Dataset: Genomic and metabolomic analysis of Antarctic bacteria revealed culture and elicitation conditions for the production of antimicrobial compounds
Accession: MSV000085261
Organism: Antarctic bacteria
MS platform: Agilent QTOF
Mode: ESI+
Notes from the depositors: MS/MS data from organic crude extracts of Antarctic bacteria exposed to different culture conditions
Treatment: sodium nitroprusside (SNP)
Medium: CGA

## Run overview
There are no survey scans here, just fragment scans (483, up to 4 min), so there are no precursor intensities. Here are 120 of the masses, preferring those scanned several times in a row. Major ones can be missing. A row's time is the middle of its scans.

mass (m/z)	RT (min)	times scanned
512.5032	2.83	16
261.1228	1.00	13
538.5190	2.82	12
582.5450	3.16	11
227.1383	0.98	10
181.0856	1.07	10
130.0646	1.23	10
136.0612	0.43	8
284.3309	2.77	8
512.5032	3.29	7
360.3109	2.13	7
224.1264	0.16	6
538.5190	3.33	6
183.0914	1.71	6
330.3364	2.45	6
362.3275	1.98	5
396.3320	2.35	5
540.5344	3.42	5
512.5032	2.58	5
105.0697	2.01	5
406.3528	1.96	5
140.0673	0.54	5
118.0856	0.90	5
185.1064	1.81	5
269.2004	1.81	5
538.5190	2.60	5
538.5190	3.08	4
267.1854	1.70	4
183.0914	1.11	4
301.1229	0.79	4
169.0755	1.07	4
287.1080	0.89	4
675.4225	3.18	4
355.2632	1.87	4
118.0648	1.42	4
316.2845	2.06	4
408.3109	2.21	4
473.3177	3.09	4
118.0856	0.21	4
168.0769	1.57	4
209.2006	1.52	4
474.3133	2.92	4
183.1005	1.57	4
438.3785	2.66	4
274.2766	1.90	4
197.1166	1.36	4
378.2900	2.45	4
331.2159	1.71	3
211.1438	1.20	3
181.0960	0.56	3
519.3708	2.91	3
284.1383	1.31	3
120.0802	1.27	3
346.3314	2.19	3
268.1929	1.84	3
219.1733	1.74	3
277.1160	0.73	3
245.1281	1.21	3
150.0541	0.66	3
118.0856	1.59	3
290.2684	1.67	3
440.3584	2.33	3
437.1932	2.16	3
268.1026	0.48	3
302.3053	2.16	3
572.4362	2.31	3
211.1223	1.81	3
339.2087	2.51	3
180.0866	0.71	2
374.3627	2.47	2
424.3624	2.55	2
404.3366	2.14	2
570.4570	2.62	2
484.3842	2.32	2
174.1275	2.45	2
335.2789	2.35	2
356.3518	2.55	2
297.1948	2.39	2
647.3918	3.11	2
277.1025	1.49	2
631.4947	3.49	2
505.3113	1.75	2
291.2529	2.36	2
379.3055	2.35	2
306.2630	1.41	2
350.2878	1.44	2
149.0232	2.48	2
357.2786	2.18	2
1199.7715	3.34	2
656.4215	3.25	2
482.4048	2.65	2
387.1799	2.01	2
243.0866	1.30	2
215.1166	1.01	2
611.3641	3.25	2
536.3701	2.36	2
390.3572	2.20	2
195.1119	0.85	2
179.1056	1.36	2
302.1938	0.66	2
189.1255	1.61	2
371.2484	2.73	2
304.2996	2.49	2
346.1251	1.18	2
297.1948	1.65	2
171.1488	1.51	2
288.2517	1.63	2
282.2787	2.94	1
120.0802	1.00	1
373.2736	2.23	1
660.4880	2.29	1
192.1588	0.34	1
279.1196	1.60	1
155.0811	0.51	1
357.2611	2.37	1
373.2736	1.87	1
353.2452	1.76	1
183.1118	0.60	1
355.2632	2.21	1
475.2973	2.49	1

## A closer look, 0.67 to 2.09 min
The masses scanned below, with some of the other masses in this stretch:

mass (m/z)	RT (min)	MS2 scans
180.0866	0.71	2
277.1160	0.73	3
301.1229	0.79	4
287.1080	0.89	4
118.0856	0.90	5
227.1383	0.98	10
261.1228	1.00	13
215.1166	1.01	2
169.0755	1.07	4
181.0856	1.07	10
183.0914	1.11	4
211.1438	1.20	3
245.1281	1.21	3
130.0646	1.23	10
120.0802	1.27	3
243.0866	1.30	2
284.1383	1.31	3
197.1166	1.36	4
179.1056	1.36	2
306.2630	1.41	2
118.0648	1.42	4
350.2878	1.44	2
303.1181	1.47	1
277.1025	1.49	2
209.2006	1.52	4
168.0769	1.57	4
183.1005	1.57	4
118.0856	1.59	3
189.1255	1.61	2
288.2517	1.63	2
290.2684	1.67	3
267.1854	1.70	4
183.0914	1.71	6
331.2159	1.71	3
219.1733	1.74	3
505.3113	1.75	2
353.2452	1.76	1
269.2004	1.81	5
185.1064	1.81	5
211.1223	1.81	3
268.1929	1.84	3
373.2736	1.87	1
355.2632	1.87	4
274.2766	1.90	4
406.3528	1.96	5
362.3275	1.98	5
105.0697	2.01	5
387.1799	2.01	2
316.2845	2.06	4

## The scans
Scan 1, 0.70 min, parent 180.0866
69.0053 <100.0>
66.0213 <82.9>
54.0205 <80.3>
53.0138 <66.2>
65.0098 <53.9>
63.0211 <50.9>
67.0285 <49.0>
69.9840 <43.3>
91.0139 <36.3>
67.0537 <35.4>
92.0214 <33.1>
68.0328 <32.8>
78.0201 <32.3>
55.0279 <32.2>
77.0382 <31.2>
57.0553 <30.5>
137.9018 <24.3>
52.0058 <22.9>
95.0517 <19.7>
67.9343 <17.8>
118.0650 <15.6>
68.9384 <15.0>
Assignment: Likely formula C7H9N5O ([M+H]+, ion C7H10N5O+). This scan alone may not settle the call. Estimated probability 0.88.
Candidates, with the chance of each:
7-Ethyl-guanine, CC[n+]1c[nH]c2nc(N)[nH]c(=O)c21 as [M+H]+: 11%
CN(C)c1nc2nc[nH]c2c(=O)[nH]1 as [M+H]+: 9%
N2-Ethyl-guanine, CCNc1nc2nc[nH]c2c(=O)[nH]1 as [M+H]+: 3%
2-amino-9-ethyl-1,7-dihydropurin-9-ium-6-one, CC[n+]1c[nH]c2c(=O)[nH]c(N)nc21 as [M+H]+: 3%
other: 74%

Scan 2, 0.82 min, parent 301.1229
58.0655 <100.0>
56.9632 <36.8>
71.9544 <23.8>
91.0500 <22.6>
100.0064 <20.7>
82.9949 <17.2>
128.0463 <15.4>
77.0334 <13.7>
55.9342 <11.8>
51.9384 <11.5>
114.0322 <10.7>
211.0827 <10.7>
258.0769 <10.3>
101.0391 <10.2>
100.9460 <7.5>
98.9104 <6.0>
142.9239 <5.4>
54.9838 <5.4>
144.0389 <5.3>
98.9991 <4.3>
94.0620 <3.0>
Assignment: By mass alone: 101.0391 C8H5+, 58.0655 C3H8N+.

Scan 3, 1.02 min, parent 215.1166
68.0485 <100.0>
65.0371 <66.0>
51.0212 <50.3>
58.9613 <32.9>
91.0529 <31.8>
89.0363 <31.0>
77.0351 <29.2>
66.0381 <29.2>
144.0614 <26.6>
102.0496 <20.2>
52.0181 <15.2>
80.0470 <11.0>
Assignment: Best ion formula, uncertain: C13H15N2O+. This scan alone may not settle the call. Estimated probability 0.78.

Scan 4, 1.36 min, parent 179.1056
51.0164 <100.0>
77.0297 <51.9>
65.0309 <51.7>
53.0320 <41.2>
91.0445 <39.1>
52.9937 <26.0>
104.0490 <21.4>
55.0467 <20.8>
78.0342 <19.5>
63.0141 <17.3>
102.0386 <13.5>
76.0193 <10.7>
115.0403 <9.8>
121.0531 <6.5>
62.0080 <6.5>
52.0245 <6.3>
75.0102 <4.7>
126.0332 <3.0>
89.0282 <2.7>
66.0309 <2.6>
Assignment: Best ion formula, uncertain: C11H15O2+. This scan alone may not settle the call. Much of the strong signal is not assigned to this ion.

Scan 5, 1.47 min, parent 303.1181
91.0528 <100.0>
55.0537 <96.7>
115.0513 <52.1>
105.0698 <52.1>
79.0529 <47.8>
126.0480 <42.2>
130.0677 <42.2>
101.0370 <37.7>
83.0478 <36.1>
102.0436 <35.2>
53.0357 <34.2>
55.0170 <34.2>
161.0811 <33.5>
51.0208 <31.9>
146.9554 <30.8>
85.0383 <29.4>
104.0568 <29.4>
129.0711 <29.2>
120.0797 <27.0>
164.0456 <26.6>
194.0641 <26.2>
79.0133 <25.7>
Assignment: By mass alone: 105.0698 C8H9+, 85.0383 C3H5N2O+, 55.0537 C4H7+, 55.0170 C3H3O+. Candidate ion formulas, none certain: C12H19N2O7+ 0.24.

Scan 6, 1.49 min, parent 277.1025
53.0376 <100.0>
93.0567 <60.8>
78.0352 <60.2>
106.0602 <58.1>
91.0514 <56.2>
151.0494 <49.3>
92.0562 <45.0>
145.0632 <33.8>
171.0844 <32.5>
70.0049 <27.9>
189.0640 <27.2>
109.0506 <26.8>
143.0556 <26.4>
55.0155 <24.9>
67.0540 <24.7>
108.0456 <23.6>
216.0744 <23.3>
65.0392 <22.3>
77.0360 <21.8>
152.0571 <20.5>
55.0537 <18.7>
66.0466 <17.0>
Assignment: By mass alone: 65.0392 C5H5+, 55.0537 C4H7+.

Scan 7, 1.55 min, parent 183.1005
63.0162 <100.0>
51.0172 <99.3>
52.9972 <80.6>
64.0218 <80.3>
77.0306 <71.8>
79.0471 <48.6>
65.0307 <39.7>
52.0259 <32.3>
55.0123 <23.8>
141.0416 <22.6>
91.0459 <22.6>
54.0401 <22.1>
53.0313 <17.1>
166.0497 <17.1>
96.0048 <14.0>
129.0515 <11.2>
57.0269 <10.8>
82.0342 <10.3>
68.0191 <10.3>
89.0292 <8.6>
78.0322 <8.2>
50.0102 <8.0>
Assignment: Best ion formula, uncertain: C10H15O3+. This scan alone may not settle the call. Much of the strong signal is not assigned to this ion.

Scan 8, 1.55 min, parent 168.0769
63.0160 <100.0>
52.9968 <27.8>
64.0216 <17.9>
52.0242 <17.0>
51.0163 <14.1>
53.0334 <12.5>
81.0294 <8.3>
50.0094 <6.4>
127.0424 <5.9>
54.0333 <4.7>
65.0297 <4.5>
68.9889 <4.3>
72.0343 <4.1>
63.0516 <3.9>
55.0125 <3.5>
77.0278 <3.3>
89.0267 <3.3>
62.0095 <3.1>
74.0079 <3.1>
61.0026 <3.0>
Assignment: Best ion formula, uncertain: C7H10N3O2+. This scan alone may not settle the call. Much of the strong signal is not assigned to this ion.

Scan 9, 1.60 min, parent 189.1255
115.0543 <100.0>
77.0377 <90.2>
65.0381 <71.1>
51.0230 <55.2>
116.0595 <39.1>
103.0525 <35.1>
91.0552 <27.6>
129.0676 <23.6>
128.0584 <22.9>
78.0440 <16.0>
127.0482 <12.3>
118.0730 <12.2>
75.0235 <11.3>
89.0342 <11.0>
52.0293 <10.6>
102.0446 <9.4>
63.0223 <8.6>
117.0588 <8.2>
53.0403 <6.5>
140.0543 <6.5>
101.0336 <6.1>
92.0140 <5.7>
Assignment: By mass alone: 115.0543 C9H7+, 51.0230 C4H3+. Candidate ion formulas, none certain: C13H17O+ 0.63.

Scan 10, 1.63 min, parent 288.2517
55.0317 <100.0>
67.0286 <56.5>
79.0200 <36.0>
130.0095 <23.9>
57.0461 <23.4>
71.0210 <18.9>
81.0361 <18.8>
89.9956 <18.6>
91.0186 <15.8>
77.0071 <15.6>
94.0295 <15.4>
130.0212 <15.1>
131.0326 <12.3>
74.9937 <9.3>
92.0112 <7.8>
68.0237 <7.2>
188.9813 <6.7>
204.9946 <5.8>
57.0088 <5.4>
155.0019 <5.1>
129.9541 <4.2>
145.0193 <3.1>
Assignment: Best ion formula, uncertain: C16H34NO3+. This ion alone may not settle the call. Much of the strong signal is not assigned to this ion.

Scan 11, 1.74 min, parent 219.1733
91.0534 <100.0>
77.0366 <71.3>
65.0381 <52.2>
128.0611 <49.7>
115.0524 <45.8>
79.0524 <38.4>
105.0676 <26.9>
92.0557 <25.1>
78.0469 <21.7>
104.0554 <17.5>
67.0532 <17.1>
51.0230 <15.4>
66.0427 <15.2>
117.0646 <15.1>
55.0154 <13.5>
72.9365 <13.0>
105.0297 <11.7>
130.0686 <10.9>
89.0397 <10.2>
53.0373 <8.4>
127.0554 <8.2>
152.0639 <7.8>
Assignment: Likely formula C15H22O ([M+H]+, ion C15H23O+). This scan alone may not settle the call. Estimated probability 0.75.

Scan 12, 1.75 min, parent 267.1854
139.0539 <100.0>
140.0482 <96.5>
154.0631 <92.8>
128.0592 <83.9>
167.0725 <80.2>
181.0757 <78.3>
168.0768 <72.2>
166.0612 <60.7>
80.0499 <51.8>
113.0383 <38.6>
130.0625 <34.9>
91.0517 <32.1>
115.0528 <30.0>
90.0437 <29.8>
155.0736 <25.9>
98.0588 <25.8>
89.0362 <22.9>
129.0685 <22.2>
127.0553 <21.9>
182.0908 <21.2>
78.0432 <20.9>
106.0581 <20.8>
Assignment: Likely calcium adduct ion: CaC14H29NO+. Estimated probability 0.55.

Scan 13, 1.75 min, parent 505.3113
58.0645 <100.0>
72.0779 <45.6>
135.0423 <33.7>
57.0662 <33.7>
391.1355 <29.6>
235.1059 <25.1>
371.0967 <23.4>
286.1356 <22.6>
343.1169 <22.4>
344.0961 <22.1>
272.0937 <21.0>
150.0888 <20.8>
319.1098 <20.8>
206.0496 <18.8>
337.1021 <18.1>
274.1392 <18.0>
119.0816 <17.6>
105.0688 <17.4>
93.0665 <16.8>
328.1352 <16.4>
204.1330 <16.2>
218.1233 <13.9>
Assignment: Best ion formula, uncertain: C29H45O7+. This scan alone may not settle the call. Much of the strong signal is not assigned to this ion.

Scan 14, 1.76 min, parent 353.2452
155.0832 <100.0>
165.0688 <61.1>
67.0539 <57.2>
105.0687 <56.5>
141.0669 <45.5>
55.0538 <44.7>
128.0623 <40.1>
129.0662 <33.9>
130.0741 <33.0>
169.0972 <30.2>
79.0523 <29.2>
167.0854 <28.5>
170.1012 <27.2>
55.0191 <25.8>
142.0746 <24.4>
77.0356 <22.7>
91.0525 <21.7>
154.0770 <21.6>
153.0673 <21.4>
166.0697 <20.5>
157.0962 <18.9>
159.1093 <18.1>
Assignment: Likely formula C24H32O2 ([M+H]+, ion C24H33O2+). Much of the strong signal is not assigned to this ion.

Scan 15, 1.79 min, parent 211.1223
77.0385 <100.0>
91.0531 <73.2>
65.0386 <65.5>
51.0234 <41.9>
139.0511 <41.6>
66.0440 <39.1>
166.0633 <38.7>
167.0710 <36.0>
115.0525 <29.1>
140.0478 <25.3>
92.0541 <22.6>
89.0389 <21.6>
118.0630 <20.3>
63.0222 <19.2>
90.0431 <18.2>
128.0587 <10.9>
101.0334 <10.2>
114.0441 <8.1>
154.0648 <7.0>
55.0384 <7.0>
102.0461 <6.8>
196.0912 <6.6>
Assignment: Precursor loses C2H7N to 166.0633. Likely formula C14H14N2 ([M+H]+, ion C14H15N2+). Estimated probability 0.88.
Candidates for C14H14N2 [M+H]+, with the chance of each:
N,N-diphenylaziridin-1-amine, c1ccc(N(c2ccccc2)N2CC2)cc1: 7%
2-ethenyl-1,1-diphenylhydrazine, C=CNN(c1ccccc1)c1ccccc1: 5%
other: 88%

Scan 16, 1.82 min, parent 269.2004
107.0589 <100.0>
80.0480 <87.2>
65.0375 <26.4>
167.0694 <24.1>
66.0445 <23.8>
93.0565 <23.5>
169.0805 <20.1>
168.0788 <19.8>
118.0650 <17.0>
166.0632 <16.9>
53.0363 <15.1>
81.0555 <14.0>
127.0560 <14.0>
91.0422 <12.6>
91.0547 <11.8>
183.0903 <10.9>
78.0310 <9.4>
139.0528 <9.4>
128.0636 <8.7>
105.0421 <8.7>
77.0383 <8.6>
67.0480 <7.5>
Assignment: [M+H]+ of C18H24N2, probably 6PPD, CC(C)CC(C)Nc1ccc(Nc2ccccc2)cc1. Estimated probability 0.86. Likely class: Organonitrogen compounds.
Candidates for C18H24N2 [M+H]+, with the chance of each:
6PPD, CC(C)CC(C)Nc1ccc(Nc2ccccc2)cc1: 86%
4-N-hexan-2-yl-1-N-phenylbenzene-1,4-diamine, CCCCC(C)Nc1ccc(Nc2ccccc2)cc1: 4%
other: 10%

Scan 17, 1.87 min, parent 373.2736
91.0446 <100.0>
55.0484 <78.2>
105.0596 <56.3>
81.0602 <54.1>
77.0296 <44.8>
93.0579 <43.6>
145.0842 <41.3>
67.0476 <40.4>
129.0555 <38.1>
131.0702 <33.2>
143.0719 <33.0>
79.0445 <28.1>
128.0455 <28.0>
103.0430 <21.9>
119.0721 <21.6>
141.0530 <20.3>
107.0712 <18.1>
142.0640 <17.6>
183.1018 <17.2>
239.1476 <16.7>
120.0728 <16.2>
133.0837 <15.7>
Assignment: The ion is C24H37O3+. This scan alone may not settle the call. Much of the strong signal is not assigned to this ion.

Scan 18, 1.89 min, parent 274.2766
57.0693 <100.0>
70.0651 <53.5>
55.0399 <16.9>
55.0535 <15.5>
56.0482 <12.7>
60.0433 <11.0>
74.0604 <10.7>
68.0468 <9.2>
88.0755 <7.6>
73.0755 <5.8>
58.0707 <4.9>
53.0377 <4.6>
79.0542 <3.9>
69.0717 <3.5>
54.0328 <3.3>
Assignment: Likely Lauryldiethanolamine, CCCCCCCCCCCCN(CCO)CCO or a close isomer (C16H35NO2, [M+H]+). Estimated probability 0.82. Likely class: Organonitrogen compounds.

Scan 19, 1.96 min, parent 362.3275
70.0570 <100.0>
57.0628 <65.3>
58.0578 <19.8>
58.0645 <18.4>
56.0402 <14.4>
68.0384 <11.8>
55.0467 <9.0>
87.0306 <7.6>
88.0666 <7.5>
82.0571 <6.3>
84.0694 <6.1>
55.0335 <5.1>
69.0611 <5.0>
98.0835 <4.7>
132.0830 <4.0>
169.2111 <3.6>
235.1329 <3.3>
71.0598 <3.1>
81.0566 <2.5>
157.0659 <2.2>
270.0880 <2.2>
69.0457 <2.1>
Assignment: Best ion formula, uncertain: C20H44NO4+. This scan alone may not settle the call. Much of the strong signal is not assigned to this ion.

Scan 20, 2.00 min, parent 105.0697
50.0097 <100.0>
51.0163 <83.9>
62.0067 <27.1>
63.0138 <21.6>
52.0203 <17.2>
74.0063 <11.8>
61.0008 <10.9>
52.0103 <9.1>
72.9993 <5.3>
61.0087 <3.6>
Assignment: The ion is C8H9+. Much of the strong signal is not assigned to this ion.

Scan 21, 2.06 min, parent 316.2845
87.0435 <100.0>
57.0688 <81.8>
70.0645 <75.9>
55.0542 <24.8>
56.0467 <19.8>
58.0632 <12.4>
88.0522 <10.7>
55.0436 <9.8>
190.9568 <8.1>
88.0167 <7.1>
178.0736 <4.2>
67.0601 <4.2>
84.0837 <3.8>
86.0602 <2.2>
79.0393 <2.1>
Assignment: Best ion formula, uncertain: C18H38NO3+. Estimated probability 0.53.

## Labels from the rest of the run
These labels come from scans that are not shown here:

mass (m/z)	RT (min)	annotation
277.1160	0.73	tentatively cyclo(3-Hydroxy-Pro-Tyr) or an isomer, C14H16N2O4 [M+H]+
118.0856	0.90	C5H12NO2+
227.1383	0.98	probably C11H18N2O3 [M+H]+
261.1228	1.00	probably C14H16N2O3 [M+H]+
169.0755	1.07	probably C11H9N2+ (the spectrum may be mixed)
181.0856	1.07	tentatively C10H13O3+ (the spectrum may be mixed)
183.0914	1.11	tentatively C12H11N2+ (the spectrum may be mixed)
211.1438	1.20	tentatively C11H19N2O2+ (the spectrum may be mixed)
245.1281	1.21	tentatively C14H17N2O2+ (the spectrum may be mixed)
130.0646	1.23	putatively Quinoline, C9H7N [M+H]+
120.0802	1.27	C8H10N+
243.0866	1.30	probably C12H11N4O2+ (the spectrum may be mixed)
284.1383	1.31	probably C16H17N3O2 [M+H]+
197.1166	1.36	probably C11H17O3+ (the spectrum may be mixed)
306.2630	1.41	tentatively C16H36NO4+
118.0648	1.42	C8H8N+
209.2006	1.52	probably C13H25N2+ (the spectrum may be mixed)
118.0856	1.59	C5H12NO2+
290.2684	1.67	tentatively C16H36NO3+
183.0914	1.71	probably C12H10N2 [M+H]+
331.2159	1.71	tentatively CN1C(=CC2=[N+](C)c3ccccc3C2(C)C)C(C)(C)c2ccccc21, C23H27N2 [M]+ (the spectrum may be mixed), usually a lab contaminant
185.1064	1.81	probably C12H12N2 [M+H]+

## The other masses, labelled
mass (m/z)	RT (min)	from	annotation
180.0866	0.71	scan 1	probably C7H9N5O [M+H]+
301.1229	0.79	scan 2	unlabelled
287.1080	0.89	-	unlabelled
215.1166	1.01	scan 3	tentatively C13H15N2O+
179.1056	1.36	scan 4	tentatively C11H15O2+ (the spectrum may be mixed)
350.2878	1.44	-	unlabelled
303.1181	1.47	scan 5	unlabelled
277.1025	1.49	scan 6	unlabelled
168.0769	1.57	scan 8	tentatively C7H10N3O2+ (the spectrum may be mixed)
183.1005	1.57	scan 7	tentatively C10H15O3+ (the spectrum may be mixed)
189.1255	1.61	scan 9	unlabelled
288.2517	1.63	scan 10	tentatively C16H34NO3+ (the spectrum may be mixed)
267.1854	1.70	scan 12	probably a calcium adduct ion
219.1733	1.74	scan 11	probably C15H22O [M+H]+
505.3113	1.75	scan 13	tentatively C29H45O7+ (the spectrum may be mixed)
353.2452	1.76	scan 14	probably C24H32O2 [M+H]+ (the spectrum may be mixed)
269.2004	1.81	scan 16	likely 6PPD, C18H24N2 [M+H]+, usually a lab contaminant
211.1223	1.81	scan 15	probably C14H14N2 [M+H]+
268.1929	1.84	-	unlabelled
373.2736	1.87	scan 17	probably C24H37O3+ (the spectrum may be mixed)
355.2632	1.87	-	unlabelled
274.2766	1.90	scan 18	likely Lauryldiethanolamine or an isomer, C16H35NO2 [M+H]+, usually a lab contaminant
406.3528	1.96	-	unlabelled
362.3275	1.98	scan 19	tentatively C20H44NO4+ (the spectrum may be mixed)
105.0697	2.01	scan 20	probably C8H9+ (the spectrum may be mixed)
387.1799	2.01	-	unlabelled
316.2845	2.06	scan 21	tentatively C18H38NO3+